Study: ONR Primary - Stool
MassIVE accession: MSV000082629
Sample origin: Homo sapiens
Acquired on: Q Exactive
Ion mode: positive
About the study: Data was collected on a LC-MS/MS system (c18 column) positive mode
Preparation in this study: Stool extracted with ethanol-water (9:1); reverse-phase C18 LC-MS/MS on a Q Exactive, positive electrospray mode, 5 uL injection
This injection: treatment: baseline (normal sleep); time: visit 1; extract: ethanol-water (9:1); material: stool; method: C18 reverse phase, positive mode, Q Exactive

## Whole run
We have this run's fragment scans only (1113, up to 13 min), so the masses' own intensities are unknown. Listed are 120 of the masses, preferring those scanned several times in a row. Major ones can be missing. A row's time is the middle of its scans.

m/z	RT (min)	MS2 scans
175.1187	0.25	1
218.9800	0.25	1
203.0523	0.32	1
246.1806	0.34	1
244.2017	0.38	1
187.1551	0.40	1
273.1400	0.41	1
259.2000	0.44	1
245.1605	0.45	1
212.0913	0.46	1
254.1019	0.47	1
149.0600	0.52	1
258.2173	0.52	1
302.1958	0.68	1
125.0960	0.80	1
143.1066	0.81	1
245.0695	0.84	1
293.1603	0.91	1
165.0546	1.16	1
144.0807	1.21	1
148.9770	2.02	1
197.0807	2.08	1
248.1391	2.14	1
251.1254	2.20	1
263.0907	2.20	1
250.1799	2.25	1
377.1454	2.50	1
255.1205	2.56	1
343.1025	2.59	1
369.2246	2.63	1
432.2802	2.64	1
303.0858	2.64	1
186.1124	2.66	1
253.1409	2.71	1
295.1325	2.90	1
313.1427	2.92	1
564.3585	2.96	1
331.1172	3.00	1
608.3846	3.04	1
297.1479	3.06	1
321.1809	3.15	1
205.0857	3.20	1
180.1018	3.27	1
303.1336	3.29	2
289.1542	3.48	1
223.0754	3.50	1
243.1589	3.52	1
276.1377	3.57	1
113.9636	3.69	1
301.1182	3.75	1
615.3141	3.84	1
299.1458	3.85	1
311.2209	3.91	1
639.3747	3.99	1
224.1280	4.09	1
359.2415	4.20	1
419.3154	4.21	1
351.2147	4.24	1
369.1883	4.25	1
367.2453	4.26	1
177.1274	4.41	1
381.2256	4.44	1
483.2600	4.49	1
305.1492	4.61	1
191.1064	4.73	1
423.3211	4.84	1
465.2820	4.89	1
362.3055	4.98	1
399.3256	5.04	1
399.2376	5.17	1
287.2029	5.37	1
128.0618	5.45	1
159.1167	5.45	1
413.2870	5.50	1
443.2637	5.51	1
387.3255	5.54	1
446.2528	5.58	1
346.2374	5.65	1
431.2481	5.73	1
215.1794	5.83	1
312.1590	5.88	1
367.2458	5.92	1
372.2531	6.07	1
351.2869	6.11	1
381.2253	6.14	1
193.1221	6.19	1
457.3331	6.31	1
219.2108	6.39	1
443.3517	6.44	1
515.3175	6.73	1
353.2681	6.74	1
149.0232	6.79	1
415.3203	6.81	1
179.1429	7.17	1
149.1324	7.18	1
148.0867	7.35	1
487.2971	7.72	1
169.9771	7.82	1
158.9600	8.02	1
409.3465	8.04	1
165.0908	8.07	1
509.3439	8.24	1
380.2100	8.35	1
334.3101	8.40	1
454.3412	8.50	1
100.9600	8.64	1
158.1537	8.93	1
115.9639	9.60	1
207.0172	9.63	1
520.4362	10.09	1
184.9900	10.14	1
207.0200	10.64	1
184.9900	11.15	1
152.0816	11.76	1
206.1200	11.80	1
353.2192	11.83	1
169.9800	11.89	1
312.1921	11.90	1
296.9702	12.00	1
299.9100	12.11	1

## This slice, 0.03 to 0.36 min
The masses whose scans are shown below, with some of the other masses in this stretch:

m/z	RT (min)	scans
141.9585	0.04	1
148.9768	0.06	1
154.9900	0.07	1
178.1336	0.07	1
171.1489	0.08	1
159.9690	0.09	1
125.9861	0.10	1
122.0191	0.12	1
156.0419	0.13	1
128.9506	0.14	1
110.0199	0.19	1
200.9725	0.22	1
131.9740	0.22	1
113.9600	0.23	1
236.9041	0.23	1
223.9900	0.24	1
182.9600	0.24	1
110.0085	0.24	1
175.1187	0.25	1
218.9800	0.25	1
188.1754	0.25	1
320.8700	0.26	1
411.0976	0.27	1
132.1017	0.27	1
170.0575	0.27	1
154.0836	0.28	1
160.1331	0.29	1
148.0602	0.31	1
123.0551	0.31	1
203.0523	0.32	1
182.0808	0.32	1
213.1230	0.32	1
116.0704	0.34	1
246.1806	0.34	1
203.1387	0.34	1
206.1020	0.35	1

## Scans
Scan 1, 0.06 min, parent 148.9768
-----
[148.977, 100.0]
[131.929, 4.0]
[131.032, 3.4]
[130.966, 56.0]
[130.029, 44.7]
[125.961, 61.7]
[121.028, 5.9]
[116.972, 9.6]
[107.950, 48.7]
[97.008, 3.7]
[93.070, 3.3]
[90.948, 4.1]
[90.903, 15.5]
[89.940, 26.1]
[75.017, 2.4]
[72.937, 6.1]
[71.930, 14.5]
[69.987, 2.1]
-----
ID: Reads as inorganic or metal-containing ion.

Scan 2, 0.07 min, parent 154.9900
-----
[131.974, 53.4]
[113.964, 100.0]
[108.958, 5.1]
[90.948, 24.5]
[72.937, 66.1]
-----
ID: Reads as inorganic or metal-containing ion.

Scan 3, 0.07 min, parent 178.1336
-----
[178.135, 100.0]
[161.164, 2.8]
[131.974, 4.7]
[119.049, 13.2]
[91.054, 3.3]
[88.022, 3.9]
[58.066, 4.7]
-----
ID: Ion formula probably C10H16N3+. The call may need more than this one scan.

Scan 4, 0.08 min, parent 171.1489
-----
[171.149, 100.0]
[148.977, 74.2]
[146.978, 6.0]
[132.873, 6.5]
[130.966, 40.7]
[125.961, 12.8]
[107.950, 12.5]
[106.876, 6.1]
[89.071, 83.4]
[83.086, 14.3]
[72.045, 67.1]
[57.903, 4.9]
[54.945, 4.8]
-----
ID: [M+H]+ of C9H18N2O; best candidate, uncertain: 3-Cyclohexyl-1,1-dimethylurea, CN(C)C(=O)NC1CCCCC1.
Ranked candidates for C9H18N2O [M+H]+: 3-Cyclohexyl-1,1-dimethylurea, CN(C)C(=O)NC1CCCCC1: 58%; not listed: 42%
Peak assignments: 72.045 C3H6NO+ (C6H13N lost); 83.086 C6H11+ (C3H8N2O lost); 89.071 C3H9N2O+ (C6H10 lost); 171.149 C9H19N2O+ precursor

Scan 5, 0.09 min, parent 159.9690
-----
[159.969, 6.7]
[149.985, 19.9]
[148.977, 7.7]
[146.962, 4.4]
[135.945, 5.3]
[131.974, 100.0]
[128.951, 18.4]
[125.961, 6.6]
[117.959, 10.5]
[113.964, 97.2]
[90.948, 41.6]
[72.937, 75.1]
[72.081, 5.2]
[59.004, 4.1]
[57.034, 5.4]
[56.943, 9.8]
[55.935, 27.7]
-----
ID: Reads as inorganic or metal-containing ion.

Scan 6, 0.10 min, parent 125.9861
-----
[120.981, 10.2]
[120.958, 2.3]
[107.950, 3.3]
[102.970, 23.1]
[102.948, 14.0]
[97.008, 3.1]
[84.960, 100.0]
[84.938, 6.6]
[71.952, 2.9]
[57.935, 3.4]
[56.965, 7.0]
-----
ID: Reads as inorganic or metal-containing ion.

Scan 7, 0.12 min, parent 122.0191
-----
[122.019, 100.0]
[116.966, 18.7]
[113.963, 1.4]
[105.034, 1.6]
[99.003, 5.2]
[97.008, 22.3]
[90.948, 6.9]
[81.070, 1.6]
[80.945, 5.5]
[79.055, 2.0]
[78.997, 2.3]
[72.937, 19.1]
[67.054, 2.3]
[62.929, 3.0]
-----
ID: Reads as magnesium adduct ion (MgC3H7O2Na+). A better scan would help confirm this.

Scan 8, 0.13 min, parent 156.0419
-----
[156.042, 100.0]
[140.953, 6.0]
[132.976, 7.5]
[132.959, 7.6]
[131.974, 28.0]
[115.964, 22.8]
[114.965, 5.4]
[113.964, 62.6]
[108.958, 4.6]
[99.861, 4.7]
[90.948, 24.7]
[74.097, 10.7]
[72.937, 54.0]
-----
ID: Reads as inorganic or metal-containing ion. A better scan would help confirm this.

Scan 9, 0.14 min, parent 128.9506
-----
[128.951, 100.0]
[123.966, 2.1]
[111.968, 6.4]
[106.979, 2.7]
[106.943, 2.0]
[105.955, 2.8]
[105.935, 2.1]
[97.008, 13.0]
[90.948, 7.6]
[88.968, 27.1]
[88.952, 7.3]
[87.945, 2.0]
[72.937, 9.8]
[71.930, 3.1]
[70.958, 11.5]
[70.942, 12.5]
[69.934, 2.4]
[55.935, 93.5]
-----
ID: Reads as inorganic or metal-containing ion.

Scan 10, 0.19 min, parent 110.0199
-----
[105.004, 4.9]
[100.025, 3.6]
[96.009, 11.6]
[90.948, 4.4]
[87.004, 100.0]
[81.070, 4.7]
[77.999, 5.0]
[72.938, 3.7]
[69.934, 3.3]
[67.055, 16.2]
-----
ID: Reads as inorganic or metal-containing ion. A better scan would help confirm this.

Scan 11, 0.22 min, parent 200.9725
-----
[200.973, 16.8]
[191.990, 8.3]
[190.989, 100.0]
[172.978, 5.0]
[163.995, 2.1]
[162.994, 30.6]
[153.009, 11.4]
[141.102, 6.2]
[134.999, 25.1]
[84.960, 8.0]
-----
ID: Reads as magnesium adduct ion (MgC8H3NO2S+).

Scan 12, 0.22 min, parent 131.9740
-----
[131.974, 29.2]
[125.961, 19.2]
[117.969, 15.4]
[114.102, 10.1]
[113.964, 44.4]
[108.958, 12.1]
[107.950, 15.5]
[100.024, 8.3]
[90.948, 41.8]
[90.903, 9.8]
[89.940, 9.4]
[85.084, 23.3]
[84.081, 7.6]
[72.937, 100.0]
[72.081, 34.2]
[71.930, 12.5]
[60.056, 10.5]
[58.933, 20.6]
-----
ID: Reads as iron adduct ion (FeC2H6NO2+).

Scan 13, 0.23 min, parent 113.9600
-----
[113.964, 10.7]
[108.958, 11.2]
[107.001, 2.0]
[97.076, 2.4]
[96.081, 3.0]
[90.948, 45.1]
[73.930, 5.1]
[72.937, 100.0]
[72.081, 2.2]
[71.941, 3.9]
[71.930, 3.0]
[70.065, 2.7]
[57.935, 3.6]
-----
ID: Reads as inorganic or metal-containing ion.

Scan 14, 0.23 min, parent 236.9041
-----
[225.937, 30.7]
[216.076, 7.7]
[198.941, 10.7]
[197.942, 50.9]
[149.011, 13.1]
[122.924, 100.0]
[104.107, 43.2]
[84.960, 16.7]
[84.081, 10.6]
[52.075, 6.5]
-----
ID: Reads as inorganic or metal-containing ion.

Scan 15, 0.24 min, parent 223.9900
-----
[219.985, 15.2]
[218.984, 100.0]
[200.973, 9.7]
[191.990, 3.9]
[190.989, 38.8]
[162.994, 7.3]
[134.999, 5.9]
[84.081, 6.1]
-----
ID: Reads as metal adduct ion.

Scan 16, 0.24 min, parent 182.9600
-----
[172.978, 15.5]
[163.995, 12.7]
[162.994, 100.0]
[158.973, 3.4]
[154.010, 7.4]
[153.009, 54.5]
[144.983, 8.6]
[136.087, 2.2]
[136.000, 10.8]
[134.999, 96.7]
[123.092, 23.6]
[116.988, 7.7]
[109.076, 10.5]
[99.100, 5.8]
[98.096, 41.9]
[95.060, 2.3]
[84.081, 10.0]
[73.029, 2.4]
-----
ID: Reads as calcium adduct ion (CaC6H2NO2Na+).

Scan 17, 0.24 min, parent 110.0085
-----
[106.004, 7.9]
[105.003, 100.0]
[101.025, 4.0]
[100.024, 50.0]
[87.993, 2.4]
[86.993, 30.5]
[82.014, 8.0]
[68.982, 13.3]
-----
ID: Reads as magnesium adduct ion (MgC3H4NO2+).

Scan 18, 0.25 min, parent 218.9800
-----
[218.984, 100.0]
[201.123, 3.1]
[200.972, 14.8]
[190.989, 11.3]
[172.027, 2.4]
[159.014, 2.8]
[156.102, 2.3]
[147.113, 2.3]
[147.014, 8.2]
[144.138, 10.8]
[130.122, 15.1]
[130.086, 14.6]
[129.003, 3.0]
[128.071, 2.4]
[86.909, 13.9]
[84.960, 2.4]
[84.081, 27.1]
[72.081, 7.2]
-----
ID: Not annotated.

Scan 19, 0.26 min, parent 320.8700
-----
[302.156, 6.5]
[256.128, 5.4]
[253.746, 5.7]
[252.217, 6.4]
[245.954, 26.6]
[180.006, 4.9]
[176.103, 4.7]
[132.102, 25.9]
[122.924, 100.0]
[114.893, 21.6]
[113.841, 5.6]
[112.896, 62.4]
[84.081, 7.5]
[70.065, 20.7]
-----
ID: Reads as inorganic or metal-containing ion.

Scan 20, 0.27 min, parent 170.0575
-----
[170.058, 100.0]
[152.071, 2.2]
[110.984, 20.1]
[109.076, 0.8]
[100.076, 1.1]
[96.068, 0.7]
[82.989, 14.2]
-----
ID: [M+K]+ of C6H13NO2; probably Beta-alanine betaine, C[N+](C)(C)CCC(=O)[O-] or a near isomer. Class: Organonitrogen compounds. Another ion of the same compound would help confirm this.
Peak assignments: 82.989 C2H4KO+ (C4H9NO lost); 100.076 C5H10NO+ (CH3KO lost); 110.984 C3H4KO2+ (C3H9N lost); 170.058 C6H13KNO2+ precursor

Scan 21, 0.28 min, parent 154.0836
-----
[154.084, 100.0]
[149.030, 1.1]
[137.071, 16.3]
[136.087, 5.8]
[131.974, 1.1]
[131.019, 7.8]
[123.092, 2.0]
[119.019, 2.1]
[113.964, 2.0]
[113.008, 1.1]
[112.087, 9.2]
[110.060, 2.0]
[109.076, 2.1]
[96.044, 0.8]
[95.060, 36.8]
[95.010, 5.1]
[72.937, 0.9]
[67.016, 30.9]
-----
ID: Comes out with scan 20, and together they fit one molecule, C6H13NO2, as [M+K]+ there and [M+Na]+ here. That would make the ion C6H13NNaO2+.

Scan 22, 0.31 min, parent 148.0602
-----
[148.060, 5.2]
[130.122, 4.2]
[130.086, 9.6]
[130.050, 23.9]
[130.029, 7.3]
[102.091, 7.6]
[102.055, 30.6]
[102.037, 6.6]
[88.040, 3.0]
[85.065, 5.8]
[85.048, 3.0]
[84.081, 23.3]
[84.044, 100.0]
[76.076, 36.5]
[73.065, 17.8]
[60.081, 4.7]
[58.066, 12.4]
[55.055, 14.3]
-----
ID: Likely glutamic acid, NC(CCC(=O)O)C(=O)O (C5H9NO4, [M+H]+).
Ranked candidates for C5H9NO4 [M+H]+: glutamic acid, NC(CCC(=O)O)C(=O)O: 80%; 5,5-dihydroxypyrrolidine-2-carboxylic acid, O=C(O)C1CCC(O)(O)N1: 4%; not listed: 16%
Peak assignments: 55.055 C4H7+ (CH3NO4 lost); 58.066 C3H8N+ (C2H2O4 lost); 60.081 C3H10N+ (C2O4 lost); 73.065 C4H9O+ (CHNO3 lost); 76.076 C3H10NO+ (C2O3 lost); 84.044 C4H6NO+ (CH2O2 + H2O lost); 102.055 C4H8NO2+ (CH2O2 lost); 130.050 C5H8NO3+ (H2O lost); 148.060 C5H10NO4+ precursor

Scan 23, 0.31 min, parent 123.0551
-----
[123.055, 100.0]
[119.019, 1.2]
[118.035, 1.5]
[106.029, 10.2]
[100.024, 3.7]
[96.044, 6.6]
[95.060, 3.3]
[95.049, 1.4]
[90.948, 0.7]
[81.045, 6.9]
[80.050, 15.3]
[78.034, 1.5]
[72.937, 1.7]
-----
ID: Likely Nicotinamide, NC(=O)c1cccnc1 (C6H6N2O, [M+H]+). Class: Pyridines and derivatives.
Ranked candidates for C6H6N2O [M+H]+: Nicotinamide, NC(=O)c1cccnc1: 87%; not listed: 13%
Peak assignments: 78.034 C5H4N+ (CH3NO lost); 80.050 C5H6N+ (HNCO lost); 81.045 C4H5N2+ (C2H2O lost); 95.060 C5H7N2+ (CO lost); 96.044 C5H6NO+ (HCN lost); 106.029 C6H4NO+ (NH3 lost); 123.055 C6H7N2O+ precursor

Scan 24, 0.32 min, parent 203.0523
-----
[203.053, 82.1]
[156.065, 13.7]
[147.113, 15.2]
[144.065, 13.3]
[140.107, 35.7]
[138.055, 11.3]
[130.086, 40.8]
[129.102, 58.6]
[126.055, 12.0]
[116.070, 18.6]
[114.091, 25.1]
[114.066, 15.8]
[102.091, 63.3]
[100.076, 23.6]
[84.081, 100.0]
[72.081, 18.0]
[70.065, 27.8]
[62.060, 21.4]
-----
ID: Low-mass fragments fit 138.055 C7H8NO2+, 126.055 C6H8NO2+.

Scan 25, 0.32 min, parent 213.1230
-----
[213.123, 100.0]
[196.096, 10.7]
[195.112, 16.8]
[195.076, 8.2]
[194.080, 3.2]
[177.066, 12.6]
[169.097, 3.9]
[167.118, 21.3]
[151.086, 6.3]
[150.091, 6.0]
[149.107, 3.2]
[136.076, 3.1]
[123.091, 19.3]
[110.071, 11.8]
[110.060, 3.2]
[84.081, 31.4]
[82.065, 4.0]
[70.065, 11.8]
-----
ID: Ion C10H17N2O3+, likely [M+H]+ of C10H16N2O3; structure open. Class: Carboxylic acids and derivatives. A better scan would help confirm this.
Ranked candidates for C10H16N2O3 [M+H]+: Pro-Pro, O=C(O)C1CCCN1C(=O)C1CCCN1: 43%; 2-cyclopropyl-2-(pyrrolidine-2-carbonylamino)acetic acid, O=C(NC(C(=O)O)C1CC1)C1CCCN1: 3%; not listed: 54%
Peak assignments: 70.065 C4H8N+; 82.065 C5H8N+; 84.081 C5H10N+; 110.060 C6H8NO+; 123.091 C7H11N2+ (C3H6O3 lost); 136.076 C8H10NO+ (C2H7NO2 lost); 149.107 C9H13N2+ (CH2O2 + H2O lost); 150.091 C9H12NO+ (CH5NO2 lost); 151.086 C8H11N2O+ (C2H6O2 lost); 167.118 C9H15N2O+ (CH2O2 lost); 169.097 C8H13N2O2+ (C2H4O lost); 195.112 C10H15N2O2+ (H2O lost); 196.096 C10H14NO3+ (NH3 lost); 213.123 C10H17N2O3+ precursor

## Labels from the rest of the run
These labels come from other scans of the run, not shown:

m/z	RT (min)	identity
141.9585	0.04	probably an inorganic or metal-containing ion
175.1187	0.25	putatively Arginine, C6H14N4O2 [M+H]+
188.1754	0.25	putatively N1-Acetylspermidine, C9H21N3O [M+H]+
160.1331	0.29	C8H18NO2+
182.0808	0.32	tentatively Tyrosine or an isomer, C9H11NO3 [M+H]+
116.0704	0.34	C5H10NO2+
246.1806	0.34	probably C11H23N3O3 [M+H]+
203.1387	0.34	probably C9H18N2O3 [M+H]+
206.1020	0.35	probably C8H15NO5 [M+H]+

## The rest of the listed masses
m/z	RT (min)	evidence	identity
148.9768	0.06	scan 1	probably an inorganic or metal-containing ion
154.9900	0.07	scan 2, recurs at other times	probably an inorganic or metal-containing ion (perhaps background, or a peak's tail)
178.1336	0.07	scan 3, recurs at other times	tentatively C10H16N3+ (perhaps background, or a peak's tail)
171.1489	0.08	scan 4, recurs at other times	tentatively 3-Cyclohexyl-1,1-dimethylurea, C9H18N2O [M+H]+ (perhaps background, or a peak's tail)
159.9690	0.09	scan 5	probably an inorganic or metal-containing ion
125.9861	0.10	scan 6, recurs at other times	probably an inorganic or metal-containing ion (perhaps background, or a peak's tail)
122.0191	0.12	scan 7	probably a magnesium adduct ion
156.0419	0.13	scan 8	probably an inorganic or metal-containing ion
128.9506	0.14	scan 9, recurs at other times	probably an inorganic or metal-containing ion (perhaps background, or a peak's tail)
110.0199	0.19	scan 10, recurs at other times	probably an inorganic or metal-containing ion (perhaps background, or a peak's tail)
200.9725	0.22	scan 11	probably a magnesium adduct ion
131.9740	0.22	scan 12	probably an iron adduct ion
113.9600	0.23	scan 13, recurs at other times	probably an inorganic or metal-containing ion (perhaps background, or a peak's tail)
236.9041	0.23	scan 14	probably an inorganic or metal-containing ion
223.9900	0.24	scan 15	probably a metal adduct ion
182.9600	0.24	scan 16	probably a calcium adduct ion
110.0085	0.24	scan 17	probably a magnesium adduct ion
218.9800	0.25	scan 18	no label
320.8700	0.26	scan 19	probably an inorganic or metal-containing ion
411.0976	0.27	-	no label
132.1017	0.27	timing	probably [M+H]+ of the molecule that gives 170.0575 (likely Beta-alanine betaine or an isomer)
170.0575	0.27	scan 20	likely Beta-alanine betaine or an isomer, C6H13NO2 [M+K]+
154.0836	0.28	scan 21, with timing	probably [M+Na]+ of the molecule that gives 170.0575 (likely Beta-alanine betaine or an isomer)
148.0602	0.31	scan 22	likely glutamic acid, C5H9NO4 [M+H]+
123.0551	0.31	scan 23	likely Nicotinamide, C6H6N2O [M+H]+
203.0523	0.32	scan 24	no label
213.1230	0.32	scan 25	probably C10H16N2O3 [M+H]+

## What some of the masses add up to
- At 0.27 min, 3 masses probably come from one molecule, likely Beta-alanine betaine or an isomer (C6H13NO2): 170.0575 [M+K]+, 132.1017 [M+H]+ and 154.0836 [M+Na]+.